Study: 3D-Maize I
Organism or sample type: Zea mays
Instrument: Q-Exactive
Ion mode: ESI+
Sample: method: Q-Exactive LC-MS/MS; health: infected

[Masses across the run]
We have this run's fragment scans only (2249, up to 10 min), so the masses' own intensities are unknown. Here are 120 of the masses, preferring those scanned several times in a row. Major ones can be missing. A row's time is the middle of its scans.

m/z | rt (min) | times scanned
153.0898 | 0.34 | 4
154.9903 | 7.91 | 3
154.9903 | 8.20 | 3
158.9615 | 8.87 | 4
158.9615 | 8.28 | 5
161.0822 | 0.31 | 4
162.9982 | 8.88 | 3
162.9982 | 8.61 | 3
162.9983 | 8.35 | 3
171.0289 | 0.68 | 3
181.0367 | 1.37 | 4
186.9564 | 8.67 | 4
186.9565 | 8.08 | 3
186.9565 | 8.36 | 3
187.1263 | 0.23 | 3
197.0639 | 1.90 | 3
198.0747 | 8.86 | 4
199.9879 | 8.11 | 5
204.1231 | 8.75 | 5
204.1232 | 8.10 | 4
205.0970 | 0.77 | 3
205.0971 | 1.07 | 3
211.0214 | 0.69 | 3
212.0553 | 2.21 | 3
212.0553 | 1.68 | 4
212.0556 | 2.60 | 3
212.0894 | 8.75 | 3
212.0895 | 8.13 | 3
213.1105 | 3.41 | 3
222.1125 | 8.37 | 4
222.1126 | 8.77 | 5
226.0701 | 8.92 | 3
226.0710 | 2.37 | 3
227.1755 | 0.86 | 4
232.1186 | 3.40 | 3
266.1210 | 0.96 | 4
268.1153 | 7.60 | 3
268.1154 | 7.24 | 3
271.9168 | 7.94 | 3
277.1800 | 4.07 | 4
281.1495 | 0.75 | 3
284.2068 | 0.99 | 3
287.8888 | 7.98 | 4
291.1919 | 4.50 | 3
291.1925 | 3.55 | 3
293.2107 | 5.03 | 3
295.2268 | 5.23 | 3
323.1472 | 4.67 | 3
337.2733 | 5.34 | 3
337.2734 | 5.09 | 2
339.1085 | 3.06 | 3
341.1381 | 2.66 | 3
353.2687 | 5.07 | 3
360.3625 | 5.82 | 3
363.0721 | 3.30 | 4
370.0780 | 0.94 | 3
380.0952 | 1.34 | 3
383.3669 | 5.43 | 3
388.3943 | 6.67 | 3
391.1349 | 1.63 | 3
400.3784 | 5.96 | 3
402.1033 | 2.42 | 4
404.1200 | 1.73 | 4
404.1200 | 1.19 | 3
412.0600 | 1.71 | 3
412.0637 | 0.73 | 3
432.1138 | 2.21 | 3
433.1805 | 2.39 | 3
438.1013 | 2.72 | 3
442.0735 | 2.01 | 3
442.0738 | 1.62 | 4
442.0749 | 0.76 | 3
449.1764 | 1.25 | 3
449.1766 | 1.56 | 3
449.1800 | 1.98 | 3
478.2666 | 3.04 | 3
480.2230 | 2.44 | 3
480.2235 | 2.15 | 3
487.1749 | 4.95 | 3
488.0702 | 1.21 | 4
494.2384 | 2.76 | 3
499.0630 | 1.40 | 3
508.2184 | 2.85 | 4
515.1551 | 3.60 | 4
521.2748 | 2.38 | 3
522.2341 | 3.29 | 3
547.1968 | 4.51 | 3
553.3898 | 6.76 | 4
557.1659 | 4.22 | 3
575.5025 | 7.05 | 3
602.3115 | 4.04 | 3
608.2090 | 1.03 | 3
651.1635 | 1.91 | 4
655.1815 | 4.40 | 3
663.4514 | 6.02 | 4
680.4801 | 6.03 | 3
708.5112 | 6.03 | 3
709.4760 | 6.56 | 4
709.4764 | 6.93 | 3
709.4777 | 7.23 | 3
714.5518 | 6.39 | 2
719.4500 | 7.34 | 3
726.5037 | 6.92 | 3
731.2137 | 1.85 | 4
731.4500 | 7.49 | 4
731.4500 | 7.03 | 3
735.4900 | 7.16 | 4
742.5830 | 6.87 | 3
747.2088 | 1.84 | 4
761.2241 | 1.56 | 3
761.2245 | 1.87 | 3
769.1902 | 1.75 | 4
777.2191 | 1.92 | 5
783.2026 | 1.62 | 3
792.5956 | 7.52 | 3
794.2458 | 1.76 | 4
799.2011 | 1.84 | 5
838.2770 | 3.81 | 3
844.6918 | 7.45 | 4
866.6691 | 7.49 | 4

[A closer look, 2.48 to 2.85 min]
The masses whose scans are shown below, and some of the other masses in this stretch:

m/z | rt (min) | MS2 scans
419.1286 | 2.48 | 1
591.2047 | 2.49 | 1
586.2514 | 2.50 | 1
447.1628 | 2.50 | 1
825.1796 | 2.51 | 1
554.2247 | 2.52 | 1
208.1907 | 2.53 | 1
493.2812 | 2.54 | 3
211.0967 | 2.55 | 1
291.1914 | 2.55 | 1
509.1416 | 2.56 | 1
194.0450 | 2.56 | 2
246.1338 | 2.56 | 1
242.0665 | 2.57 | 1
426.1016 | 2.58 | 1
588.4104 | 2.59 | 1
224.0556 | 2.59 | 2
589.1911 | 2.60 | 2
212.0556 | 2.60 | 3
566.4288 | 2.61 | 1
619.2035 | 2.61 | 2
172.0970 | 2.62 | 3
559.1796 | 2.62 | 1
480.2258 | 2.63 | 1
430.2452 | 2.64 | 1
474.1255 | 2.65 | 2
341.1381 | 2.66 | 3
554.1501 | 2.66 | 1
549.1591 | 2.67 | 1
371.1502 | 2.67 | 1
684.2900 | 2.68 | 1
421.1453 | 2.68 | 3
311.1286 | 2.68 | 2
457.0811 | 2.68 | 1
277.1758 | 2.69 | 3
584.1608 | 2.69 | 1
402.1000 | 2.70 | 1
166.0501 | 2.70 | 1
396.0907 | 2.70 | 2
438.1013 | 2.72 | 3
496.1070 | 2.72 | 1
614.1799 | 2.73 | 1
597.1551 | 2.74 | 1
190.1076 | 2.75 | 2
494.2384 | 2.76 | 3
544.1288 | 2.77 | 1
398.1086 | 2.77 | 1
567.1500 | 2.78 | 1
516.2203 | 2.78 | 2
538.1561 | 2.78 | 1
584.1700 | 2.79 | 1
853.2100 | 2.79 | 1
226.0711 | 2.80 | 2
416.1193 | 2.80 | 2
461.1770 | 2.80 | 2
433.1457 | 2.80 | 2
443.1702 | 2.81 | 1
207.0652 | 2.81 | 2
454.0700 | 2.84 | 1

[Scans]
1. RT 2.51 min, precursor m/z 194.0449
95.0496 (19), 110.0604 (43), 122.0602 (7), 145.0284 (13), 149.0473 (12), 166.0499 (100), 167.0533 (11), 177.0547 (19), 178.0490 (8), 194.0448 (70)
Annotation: Composition C9H8NO4+; not identified further. Estimated probability 1.00.
Assigned peaks: 194.0448 C9H8NO4+ (precursor); 166.0499 C8H8NO3+ (CO lost); 149.0473 C8H7NO2+•; 122.0602 C7H8NO+ (C2O3 lost); 110.0604 C6H8NO+ (C3O3 lost); 95.0496 C6H7O+ (C3HNO3 lost)

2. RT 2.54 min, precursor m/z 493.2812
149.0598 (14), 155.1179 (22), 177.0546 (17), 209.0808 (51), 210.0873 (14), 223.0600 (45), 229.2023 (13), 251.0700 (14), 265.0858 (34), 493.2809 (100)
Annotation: Tentatively O=C1C2c3cc(ccc3OC2c2ccc(O)cc2)C2CC(O)=NCCCN1CCCCNCCCN2 or a related isomer (C28H36N4O4, [M+H]+). Estimated probability 0.51.
Ranked candidates for C28H36N4O4 [M+H]+: O=C1C2c3cc(ccc3OC2c2ccc(O)cc2)C2CC(O)=NCCCN1CCCCNCCCN2, p=38%; O=C1CC2NCCCNCCCCN(CCCN1)C(=O)C=Cc1ccc(O)c(c1)Oc1ccc2cc1, p=12%; O=C1CC2NCCCNCCCCN(CCCN1)C(=O)C1c3c(cccc32)OC1c1ccc(O)cc1, p=6%; something else, p=44%
Assigned peaks: 493.2809 C28H37N4O4+ (precursor); 229.2023 C11H25N4O+; 223.0600 C9H9N3O4+•; 210.0873 C9H12N3O3+; 209.0808 C11H13O4+; 177.0546 C10H9O3+; 155.1179 C8H15N2O+; 149.0598 C9H9O2+

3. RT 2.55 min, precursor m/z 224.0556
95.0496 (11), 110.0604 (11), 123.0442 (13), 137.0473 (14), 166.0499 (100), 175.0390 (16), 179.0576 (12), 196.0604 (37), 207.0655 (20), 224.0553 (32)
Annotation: Composition C10H10NO5+; not identified further. Estimated probability 0.99.
Assigned peaks: 224.0553 C10H10NO5+ (precursor); 196.0604 C9H10NO4+ (CO lost); 179.0576 C9H9NO3+•; 166.0499 C8H8NO3+ (C2H2O2 lost); 137.0473 C7H7NO2+•; 123.0442 C7H7O2+ (C3H3NO3 lost); 110.0604 C6H8NO+ (C4H2O4 lost); 95.0496 C6H7O+ (C4H3NO4 lost)

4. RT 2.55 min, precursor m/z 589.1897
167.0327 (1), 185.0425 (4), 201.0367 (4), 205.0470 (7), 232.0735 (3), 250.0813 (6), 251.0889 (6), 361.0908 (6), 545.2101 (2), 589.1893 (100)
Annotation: Ion C27H34NaO13+, likely [M+Na]+ of C27H34O13; structure open. Estimated probability 0.96.
Assigned peaks: 589.1893 C27H34NaO13+ (precursor); 361.0908 C16H18NaO8+; 251.0889 C11H16NaO5+; 250.0813 C11H15NaO5+•; 232.0735 C13H12O4+•; 205.0470 C9H10NaO4+; 201.0367 C6H10NaO6+; 185.0425 C6H10NaO5+; 167.0327 C6H8NaO4+

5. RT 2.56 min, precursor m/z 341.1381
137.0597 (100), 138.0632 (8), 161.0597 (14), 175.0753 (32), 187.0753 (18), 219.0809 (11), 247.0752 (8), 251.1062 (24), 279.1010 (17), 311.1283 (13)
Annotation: Composition C20H21O5+; not identified further. Estimated probability 1.00.
Assigned peaks: 311.1283 C19H19O4+ (CH2O lost); 247.0752 C17H11O2+; 219.0809 C16H11O+ (C4H10O4 lost); 187.0753 C12H11O2+ (C8H10O3 lost); 175.0753 C11H11O2+ (C9H10O3 lost); 161.0597 C10H9O2+ (C10H12O3 lost); 137.0597 C8H9O2+

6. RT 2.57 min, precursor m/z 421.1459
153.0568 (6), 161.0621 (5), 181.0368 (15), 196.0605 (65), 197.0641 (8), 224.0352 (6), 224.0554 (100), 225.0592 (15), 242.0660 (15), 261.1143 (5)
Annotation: [M+NH4]+ of C16H21NO11; probably COc1ccc2c(c1OC)OC(OC1OC(CO)C(O)C(O)C1O)C(=O)N2O or a near isomer. Estimated probability 0.72. Likely class: Organooxygen compounds.
Assigned peaks: 242.0660 C10H12NO6+ (C6H13NO5 lost); 224.0554 C10H10NO5+ (C6H15NO6 lost); 196.0605 C9H10NO4+; 181.0368 C8H7NO4+•

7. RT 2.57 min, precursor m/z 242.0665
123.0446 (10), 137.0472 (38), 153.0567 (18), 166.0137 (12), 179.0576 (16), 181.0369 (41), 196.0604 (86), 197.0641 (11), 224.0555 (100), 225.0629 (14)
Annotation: Ion C10H12NO6+, likely [M+H]+ of C10H11NO6; structure open. Estimated probability 0.99.
Ranked candidates for C10H11NO6 [M+H]+: 2,4-Dihydroxy-7,8-dimethoxy-2H-1,4-benzoxazin-3(4H)-one, COc1ccc2c(c1OC)OC(O)C(=O)N2O, p=15%; 2,4-Dihydroxy-6,7-dimethoxy-2H-1,4-benzoxazin-3(4H)-one, COc1cc2c(cc1OC)N(O)C(=O)C(O)O2, p=8%; COc1cc(CC(=O)O)c([N+](=O)[O-])cc1OC, p=4%; something else, p=73%
Assigned peaks: 224.0555 C10H10NO5+ (H2O lost); 196.0604 C9H10NO4+ (CH2O2 lost); 181.0369 C8H7NO4+•; 179.0576 C9H9NO3+•; 166.0137 C7H4NO4+ (C3H8O2 lost); 137.0472 C7H7NO2+•; 123.0446 C7H7O2+ (C3H5NO4 lost)

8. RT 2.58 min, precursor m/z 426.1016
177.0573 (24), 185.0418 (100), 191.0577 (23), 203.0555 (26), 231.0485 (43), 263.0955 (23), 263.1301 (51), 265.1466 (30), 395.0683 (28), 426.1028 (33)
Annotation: Tentatively COc1ccc2c(c1OC)OC(OC1OC(CO)C(O)C(O)C1O)C(=O)N2O or a related isomer (C16H21NO11, [M+Na]+). Estimated probability 0.65. Likely class: Organooxygen compounds. This ion alone may not settle the call.
Assigned peaks: 426.1028 C16H21NNaO11+ (precursor); 231.0485 C7H12NaO7+ (C9H9NO4 lost); 203.0555 C8H11O6+; 191.0577 C10H9NO3+•; 185.0418 C6H10NaO5+; 177.0573 C13H7N+•

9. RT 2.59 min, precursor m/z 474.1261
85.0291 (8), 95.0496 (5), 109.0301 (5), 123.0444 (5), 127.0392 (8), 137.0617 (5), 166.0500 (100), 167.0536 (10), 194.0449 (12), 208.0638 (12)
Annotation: Composition C19H24NO13+; not identified further. Estimated probability 0.99.
Assigned peaks: 194.0449 C9H8NO4+; 166.0500 C8H8NO3+; 127.0392 C6H7O3+; 123.0444 C7H7O2+; 95.0496 C6H7O+; 85.0291 C4H5O2+

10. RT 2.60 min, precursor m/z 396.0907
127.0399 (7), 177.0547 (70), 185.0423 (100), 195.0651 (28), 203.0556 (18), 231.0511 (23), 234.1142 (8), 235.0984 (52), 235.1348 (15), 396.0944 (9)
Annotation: Tentatively DIMBOA + O-Hex, COc1ccc2c(c1)OC(OC1OC(CO)C(O)C(O)C1O)C(=O)N2O or a related isomer (C15H19NO10, [M+Na]+). A better scan would help confirm this. Estimated probability 0.56.
Assigned peaks: 396.0944 C15H19NNaO10+ (precursor); 235.0984 C13H15O4+ (C2H4NNaO6 lost); 234.1142 C13H16NO3+ (C2H3NaO7 lost); 231.0511 C9H11O7+ (C6H8NNaO3 lost); 203.0556 C8H11O6+ (C7H8NNaO4 lost); 195.0651 C10H11O4+; 185.0423 C6H10NaO5+; 177.0547 C10H9O3+; 127.0399 C6H7O3+

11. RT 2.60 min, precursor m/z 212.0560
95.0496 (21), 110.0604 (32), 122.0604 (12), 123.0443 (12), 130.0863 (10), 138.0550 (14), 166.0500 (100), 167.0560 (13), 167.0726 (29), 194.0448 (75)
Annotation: [M+H]+ of C9H9NO5, probably DIMBOA, COc1ccc2c(c1)OC(O)C(=O)N2O. Estimated probability 0.77.
Ranked candidates for C9H9NO5 [M+H]+: DIMBOA, COc1ccc2c(c1)OC(O)C(=O)N2O, p=77%; something else, p=23%
Assigned peaks: 194.0448 C9H8NO4+ (H2O lost); 166.0500 C8H8NO3+ (CH2O2 lost); 138.0550 C7H8NO2+ (C2H2O3 lost); 123.0443 C7H7O2+ (C2H3NO3 lost); 122.0604 C7H8NO+ (C2H2O4 lost); 110.0604 C6H8NO+ (C3H2O4 lost); 95.0496 C6H7O+ (C3H3NO4 lost)

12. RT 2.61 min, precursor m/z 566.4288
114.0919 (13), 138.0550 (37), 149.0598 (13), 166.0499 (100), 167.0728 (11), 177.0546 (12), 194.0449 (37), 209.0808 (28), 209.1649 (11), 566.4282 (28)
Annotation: Ion C30H56N5O5+, likely [M+H]+ of C30H55N5O5; structure open. A better scan would help confirm this. Estimated probability 0.74.
Ranked candidates for C30H55N5O5 [M+H]+: O=C1CCCCCNC(=O)CCCCCNC(=O)CCCCCNC(=O)CCCCCNC(=O)CCCCCN1, p=41%; something else, p=59%
Assigned peaks: 566.4282 C30H56N5O5+ (precursor); 209.1649 C12H21N2O+; 209.0808 C11H13O4+; 194.0449 C9H8NO4+; 177.0546 C10H9O3+; 167.0728 C12H9N+•; 166.0499 C8H8NO3+; 149.0598 C9H9O2+; 138.0550 C7H8NO2+; 114.0919 C6H12NO+

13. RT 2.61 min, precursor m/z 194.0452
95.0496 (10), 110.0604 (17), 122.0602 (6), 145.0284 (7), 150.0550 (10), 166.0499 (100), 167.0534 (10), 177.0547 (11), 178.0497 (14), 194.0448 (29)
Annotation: Composition C9H8NO4+; not identified further. Estimated probability 1.00.
Assigned peaks: 194.0448 C9H8NO4+ (precursor); 166.0499 C8H8NO3+ (CO lost); 150.0550 C8H8NO2+ (CO2 lost); 122.0602 C7H8NO+ (C2O3 lost); 110.0604 C6H8NO+ (C3O3 lost); 95.0496 C6H7O+ (C3HNO3 lost)

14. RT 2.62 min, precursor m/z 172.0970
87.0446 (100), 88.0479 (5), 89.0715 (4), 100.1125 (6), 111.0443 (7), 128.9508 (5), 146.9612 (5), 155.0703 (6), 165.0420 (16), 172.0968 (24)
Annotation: Composition C8H14NO3+; not identified further. Estimated probability 0.99.
Assigned peaks: 172.0968 C8H14NO3+ (precursor); 155.0703 C8H11O3+ (NH3 lost); 111.0443 C6H7O2+ (C2H7NO lost); 100.1125 C6H14N+ (C2O3 lost); 87.0446 C4H7O2+ (C4H7NO lost)

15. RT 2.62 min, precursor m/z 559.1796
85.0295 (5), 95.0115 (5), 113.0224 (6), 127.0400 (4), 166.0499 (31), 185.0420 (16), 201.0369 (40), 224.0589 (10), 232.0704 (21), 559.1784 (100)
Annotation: Ion formula probably C26H32NaO12+. A better scan would help confirm this. Estimated probability 0.71.
Assigned peaks: 559.1784 C26H32NaO12+ (precursor); 232.0704 C11H13NaO4+•; 201.0369 C6H10NaO6+; 185.0420 C6H10NaO5+; 127.0400 C6H7O3+; 95.0115 C3H4NaO2+; 85.0295 C4H5O2+

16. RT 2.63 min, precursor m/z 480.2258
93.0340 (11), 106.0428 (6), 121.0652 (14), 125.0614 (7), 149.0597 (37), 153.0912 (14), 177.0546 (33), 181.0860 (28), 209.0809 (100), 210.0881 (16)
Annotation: Ion C24H34NO9+, likely [M+NH4]+ of C24H30O9; structure open. Estimated probability 0.95.
Assigned peaks: 209.0809 C11H13O4+; 181.0860 C10H13O3+; 177.0546 C10H9O3+; 153.0912 C9H13O2+; 149.0597 C9H9O2+; 121.0652 C8H9O+; 93.0340 C6H5O+

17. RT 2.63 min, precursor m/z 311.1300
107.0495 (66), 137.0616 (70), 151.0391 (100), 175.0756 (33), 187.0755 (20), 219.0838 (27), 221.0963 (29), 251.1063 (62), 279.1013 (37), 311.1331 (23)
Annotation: Small ions: 107.0495 C7H7O+.

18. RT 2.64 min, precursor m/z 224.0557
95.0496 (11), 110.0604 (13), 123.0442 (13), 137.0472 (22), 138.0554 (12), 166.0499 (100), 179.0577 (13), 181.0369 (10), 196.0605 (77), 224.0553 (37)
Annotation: Composition C10H10NO5+; not identified further. Estimated probability 0.99.
Assigned peaks: 224.0553 C10H10NO5+ (precursor); 196.0605 C9H10NO4+ (CO lost); 181.0369 C8H7NO4+•; 179.0577 C9H9NO3+•; 166.0499 C8H8NO3+ (C2H2O2 lost); 138.0554 C7H8NO2+ (C3H2O3 lost); 137.0472 C7H7NO2+•; 123.0442 C7H7O2+ (C3H3NO3 lost); 110.0604 C6H8NO+ (C4H2O4 lost); 95.0496 C6H7O+ (C4H3NO4 lost)

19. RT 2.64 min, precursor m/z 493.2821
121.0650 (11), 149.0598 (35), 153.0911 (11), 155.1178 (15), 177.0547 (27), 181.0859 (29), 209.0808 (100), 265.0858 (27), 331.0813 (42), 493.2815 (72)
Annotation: Ion C28H37N4O4+, likely [M+H]+ of C28H36N4O4; structure open. A better scan would help confirm this. Estimated probability 0.81.
Ranked candidates for C28H36N4O4 [M+H]+: O=C1C2c3cc(ccc3OC2c2ccc(O)cc2)C2CC(O)=NCCCN1CCCCNCCCN2, p=28%; O=C1CC2NCCCNCCCCN(CCCN1)C(=O)C=Cc1ccc(O)c(c1)Oc1ccc2cc1, p=10%; O=C1CC2NCCCNCCCCN(CCCN1)C(=O)C1c3c(cccc32)OC1c1ccc(O)cc1, p=9%; O=C1CC2NCCCCNCCCN(CCCN1)C(=O)C1c3cc2ccc3OC1c1ccc(O)cc1, p=5%; something else, p=48%
Assigned peaks: 493.2815 C28H37N4O4+ (precursor); 209.0808 C11H13O4+; 181.0859 C10H13O3+; 177.0547 C10H9O3+; 155.1178 C8H15N2O+; 153.0911 C9H13O2+; 149.0598 C9H9O2+; 121.0650 C8H9O+

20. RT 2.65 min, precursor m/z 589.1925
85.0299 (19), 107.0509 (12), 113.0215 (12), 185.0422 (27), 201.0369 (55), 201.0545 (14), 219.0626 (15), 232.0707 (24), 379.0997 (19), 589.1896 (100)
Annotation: Ion C27H34NaO13+, likely [M+Na]+ of C27H34O13; structure open. Estimated probability 0.82.
Assigned peaks: 589.1896 C27H34NaO13+ (precursor); 379.0997 C16H20NaO9+; 232.0707 C11H13NaO4+•; 219.0626 C10H12NaO4+; 201.0545 C12H9O3+; 201.0369 C6H10NaO6+; 185.0422 C6H10NaO5+; 113.0215 C3H6NaO3+

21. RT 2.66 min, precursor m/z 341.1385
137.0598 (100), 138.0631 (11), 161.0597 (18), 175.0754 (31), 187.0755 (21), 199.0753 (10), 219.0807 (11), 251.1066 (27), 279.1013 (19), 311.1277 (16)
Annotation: Composition C20H21O5+; not identified further. Estimated probability 1.00.
Assigned peaks: 311.1277 C19H19O4+ (CH2O lost); 279.1013 C18H15O3+ (C2H6O2 lost); 251.1066 C17H15O2+ (C3H6O3 lost); 219.0807 C16H11O+ (C4H10O4 lost); 199.0753 C13H11O2+ (C7H10O3 lost); 187.0755 C12H11O2+ (C8H10O3 lost); 175.0754 C11H11O2+ (C9H10O3 lost); 161.0597 C10H9O2+ (C10H12O3 lost); 137.0598 C8H9O2+

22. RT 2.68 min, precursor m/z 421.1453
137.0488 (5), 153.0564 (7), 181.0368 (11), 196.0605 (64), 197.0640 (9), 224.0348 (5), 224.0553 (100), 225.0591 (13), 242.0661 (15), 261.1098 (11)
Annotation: [M+NH4]+ of C16H21NO11; probably COc1ccc2c(c1OC)OC(OC1OC(CO)C(O)C(O)C1O)C(=O)N2O or a near isomer. Estimated probability 0.71. Likely class: Organooxygen compounds.
Assigned peaks: 261.1098 C10H17N2O6+ (C6H8O5 lost); 242.0661 C10H12NO6+ (C6H13NO5 lost); 224.0553 C10H10NO5+ (C6H15NO6 lost); 196.0605 C9H10NO4+; 181.0368 C8H7NO4+•

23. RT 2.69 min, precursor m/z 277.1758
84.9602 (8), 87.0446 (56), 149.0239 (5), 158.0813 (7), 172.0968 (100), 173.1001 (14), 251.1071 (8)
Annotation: Ion formula probably C12H25N2O5+. Estimated probability 0.90.
Assigned peaks: 172.0968 C8H14NO3+ (C4H11NO2 lost); 158.0813 C7H12NO3+ (C5H13NO2 lost); 149.0239 C8H5O3+; 87.0446 C4H7O2+ (C8H18N2O3 lost)

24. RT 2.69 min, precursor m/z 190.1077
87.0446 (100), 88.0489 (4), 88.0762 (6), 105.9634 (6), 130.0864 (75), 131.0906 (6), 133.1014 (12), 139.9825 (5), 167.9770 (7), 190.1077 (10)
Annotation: Composition C8H16NO4+; not identified further. Estimated probability 1.00.
Assigned peaks: 190.1077 C8H16NO4+ (precursor); 130.0864 C6H12NO2+ (C2H4O2 lost); 88.0762 C4H10NO+ (C4H6O3 lost); 87.0446 C4H7O2+ (C4H9NO2 lost)

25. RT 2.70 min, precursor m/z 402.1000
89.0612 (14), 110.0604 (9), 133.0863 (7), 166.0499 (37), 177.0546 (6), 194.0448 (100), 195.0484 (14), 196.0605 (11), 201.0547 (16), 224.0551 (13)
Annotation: Small ions: 133.0863 C6H13O3+, 110.0604 C6H8NO+.

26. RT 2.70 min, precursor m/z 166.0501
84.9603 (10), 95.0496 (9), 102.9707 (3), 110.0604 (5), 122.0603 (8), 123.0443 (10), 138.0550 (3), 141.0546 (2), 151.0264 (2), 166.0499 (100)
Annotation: Composition C8H8NO3+; not identified further. Possibly formed in the source. Estimated probability 1.00.
Assigned peaks: 166.0499 C8H8NO3+ (precursor); 151.0264 C7H5NO3+•; 138.0550 C7H8NO2+ (CO lost); 123.0443 C7H7O2+ (HNCO lost); 122.0603 C7H8NO+ (CO2 lost); 110.0604 C6H8NO+ (C2O2 lost); 95.0496 C6H7O+ (C2HNO2 lost)

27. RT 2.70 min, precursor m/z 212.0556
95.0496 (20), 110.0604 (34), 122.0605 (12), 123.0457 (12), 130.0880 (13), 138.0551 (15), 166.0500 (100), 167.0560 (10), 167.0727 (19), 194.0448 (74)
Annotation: [M+H]+ of C9H9NO5, probably DIMBOA, COc1ccc2c(c1)OC(O)C(=O)N2O. Estimated probability 0.76. Likely class: Benzoxazines.
Ranked candidates for C9H9NO5 [M+H]+: DIMBOA, COc1ccc2c(c1)OC(O)C(=O)N2O, p=76%; something else, p=24%
Assigned peaks: 194.0448 C9H8NO4+ (H2O lost); 166.0500 C8H8NO3+ (CH2O2 lost); 138.0551 C7H8NO2+ (C2H2O3 lost); 122.0605 C7H8NO+ (C2H2O4 lost); 110.0604 C6H8NO+ (C3H2O4 lost); 95.0496 C6H7O+ (C3H3NO4 lost)

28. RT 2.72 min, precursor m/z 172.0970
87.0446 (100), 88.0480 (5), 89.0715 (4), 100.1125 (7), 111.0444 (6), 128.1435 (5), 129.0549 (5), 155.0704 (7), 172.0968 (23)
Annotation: Composition C8H14NO3+; not identified further. Estimated probability 0.99.
Assigned peaks: 172.0968 C8H14NO3+ (precursor); 155.0704 C8H11O3+ (NH3 lost); 129.0549 C6H9O3+ (C2H5N lost); 111.0444 C6H7O2+ (C2H7NO lost); 100.1125 C6H14N+ (C2O3 lost); 87.0446 C4H7O2+ (C4H7NO lost)

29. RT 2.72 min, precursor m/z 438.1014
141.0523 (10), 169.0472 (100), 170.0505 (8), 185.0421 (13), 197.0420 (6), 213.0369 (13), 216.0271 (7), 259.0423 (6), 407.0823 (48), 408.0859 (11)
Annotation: Ion C17H21NNaO11+, likely [M+Na]+ of C17H21NO11; structure open. This ion alone may not settle the call. Estimated probability 0.85.
Assigned peaks: 407.0823 C16H18NNaO10+•; 259.0423 C8H12NaO8+ (C9H9NO3 lost); 216.0271 C9H7NNaO4+; 213.0369 C7H10NaO6+; 197.0420 C7H10NaO5+; 185.0421 C6H10NaO5+; 169.0472 C6H10NaO4+; 141.0523 C5H10NaO3+

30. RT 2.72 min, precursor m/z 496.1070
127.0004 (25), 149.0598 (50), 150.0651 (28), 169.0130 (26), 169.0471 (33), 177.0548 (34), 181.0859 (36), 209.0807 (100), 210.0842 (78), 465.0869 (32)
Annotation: Ion C19H23NNaO13+, likely [M+Na]+ of C19H23NO13; structure open. This ion alone may not settle the call. Estimated probability 0.89.
Assigned peaks: 209.0807 C11H13O4+; 181.0859 C10H13O3+; 177.0548 C10H9O3+; 169.0471 C6H10NaO4+; 169.0130 C7H5O5+; 149.0598 C9H9O2+; 127.0004 C3H4NaO4+

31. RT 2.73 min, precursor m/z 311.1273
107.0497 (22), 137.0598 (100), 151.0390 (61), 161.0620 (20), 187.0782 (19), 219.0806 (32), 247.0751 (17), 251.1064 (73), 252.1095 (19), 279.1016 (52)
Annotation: Composition C19H19O4+; not identified further. A better scan would help confirm this. Estimated probability 0.93.
Assigned peaks: 279.1016 C18H15O3+ (CH4O lost); 251.1064 C17H15O2+ (C2H4O2 lost); 247.0751 C17H11O2+; 219.0806 C16H11O+ (C3H8O3 lost); 151.0390 C8H7O3+ (C11H12O lost); 137.0598 C8H9O2+ (C11H10O2 lost); 107.0497 C7H7O+

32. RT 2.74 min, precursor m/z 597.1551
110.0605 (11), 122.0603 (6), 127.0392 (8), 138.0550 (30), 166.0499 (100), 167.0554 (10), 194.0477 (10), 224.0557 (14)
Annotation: Small ions: 122.0603 C7H8NO+, 110.0605 C6H8NO+.

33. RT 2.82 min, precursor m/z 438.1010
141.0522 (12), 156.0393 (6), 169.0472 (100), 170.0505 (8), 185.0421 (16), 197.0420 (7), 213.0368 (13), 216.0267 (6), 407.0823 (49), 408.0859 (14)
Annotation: Ion C17H21NNaO11+, likely [M+Na]+ of C17H21NO11; structure open. This ion alone may not settle the call. Estimated probability 0.86.
Assigned peaks: 407.0823 C16H18NNaO10+•; 216.0267 C9H7NNaO4+; 213.0368 C7H10NaO6+; 197.0420 C7H10NaO5+; 185.0421 C6H10NaO5+; 169.0472 C6H10NaO4+; 141.0522 C5H10NaO3+

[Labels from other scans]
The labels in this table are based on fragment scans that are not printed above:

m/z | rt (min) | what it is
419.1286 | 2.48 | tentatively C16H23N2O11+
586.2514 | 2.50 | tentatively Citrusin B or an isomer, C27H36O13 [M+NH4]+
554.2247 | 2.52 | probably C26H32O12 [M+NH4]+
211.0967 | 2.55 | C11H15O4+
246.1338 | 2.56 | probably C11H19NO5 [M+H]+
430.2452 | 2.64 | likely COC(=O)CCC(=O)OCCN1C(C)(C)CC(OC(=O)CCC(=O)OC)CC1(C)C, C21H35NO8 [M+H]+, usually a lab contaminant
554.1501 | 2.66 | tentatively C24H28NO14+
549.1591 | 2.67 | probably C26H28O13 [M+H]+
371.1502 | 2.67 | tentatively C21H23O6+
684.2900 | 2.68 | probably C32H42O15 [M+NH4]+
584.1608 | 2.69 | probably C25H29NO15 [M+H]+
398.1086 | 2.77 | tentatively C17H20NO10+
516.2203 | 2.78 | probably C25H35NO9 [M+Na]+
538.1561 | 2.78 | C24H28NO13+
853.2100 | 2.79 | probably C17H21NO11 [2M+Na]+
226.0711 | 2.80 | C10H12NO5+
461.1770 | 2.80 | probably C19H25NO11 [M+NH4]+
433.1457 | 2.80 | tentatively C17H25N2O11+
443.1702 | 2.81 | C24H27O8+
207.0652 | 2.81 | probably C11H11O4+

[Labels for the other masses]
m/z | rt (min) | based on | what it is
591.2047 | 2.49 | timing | probably [M+Na]+ of the molecule that gives 586.2514 (tentatively Citrusin B or an isomer)
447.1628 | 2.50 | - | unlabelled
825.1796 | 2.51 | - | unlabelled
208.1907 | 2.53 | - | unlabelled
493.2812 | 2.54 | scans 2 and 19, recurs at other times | tentatively O=C1C2c3cc(ccc3OC2c2ccc(O)cc2)C2CC(O)=NCCCN1CCCCNCCCN2 or an isomer, C28H36N4O4 [M+H]+ (perhaps background, or a peak's tail)
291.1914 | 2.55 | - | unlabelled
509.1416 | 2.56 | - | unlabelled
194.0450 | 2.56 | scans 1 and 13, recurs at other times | C9H8NO4+ (perhaps background, or a peak's tail)
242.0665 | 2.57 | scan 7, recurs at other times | probably C10H11NO6 [M+H]+ (perhaps background, or a peak's tail)
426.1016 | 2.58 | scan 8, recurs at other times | tentatively COc1ccc2c(c1OC)OC(OC1OC(CO)C(O)C(O)C1O)C(=O)N2O or an isomer, C16H21NO11 [M+Na]+ (perhaps background, or a peak's tail)
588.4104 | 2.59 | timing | probably [M+Na]+ of the molecule that gives 566.4288 (C30H55N5O5)
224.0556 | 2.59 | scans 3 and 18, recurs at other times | C10H10NO5+ (perhaps background, or a peak's tail)
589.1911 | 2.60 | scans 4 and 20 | probably C27H34O13 [M+Na]+
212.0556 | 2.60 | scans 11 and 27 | likely DIMBOA, C9H9NO5 [M+H]+
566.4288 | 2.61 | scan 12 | probably C30H55N5O5 [M+H]+
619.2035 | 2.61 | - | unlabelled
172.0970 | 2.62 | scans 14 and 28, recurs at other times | C8H14NO3+ (perhaps background, or a peak's tail)
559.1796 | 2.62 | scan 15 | tentatively C26H32NaO12+
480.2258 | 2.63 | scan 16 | probably C24H30O9 [M+NH4]+
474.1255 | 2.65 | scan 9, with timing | probably [M+H]+ of the molecule that gives 496.1070 (C19H23NO13)
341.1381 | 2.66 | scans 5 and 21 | C20H21O5+
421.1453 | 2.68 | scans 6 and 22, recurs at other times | likely COc1ccc2c(c1OC)OC(OC1OC(CO)C(O)C(O)C1O)C(=O)N2O or an isomer, C16H21NO11 [M+NH4]+ (perhaps background, or a peak's tail)
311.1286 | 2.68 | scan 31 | probably C19H19O4+
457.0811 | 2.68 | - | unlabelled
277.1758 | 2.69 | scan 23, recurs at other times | tentatively C12H25N2O5+ (perhaps background, or a peak's tail)
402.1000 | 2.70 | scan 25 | unlabelled
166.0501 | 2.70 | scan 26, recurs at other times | C8H8NO3+ (perhaps background, or a peak's tail)
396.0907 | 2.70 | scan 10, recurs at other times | tentatively DIMBOA + O-Hex or an isomer, C15H19NO10 [M+Na]+ (perhaps background, or a peak's tail)
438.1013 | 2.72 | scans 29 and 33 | probably C17H21NO11 [M+Na]+
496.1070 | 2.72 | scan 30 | probably C19H23NO13 [M+Na]+
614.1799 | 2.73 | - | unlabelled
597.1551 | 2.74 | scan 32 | unlabelled
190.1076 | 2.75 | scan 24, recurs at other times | C8H16NO4+ (perhaps background, or a peak's tail)
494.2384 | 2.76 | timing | probably [M+H]+ of the molecule that gives 516.2203 (C25H35NO9)
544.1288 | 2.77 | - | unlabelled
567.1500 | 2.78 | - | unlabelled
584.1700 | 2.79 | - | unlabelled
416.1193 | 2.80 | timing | probably [M+H]+ of the molecule that gives 438.1013 (C17H21NO11)
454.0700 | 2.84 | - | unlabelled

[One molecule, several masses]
- At 2.50 min, 2 masses probably come from one molecule, tentatively Citrusin B or an isomer (C27H36O13): 586.2514 [M+NH4]+ and 591.2047 [M+Na]+.
- At 2.61 min, 2 masses probably come from one molecule, C30H55N5O5: 566.4288 [M+H]+ and 588.4104 [M+Na]+.
- At 2.72 min, 2 masses probably come from one molecule, C17H21NO11: 438.1013 [M+Na]+ and 416.1193 [M+H]+.
- At 2.72 min, 2 masses probably come from one molecule, C19H23NO13: 496.1070 [M+Na]+ and 474.1255 [M+H]+.
- At 2.78 min, 2 masses probably come from one molecule, C25H35NO9: 516.2203 [M+Na]+ and 494.2384 [M+H]+.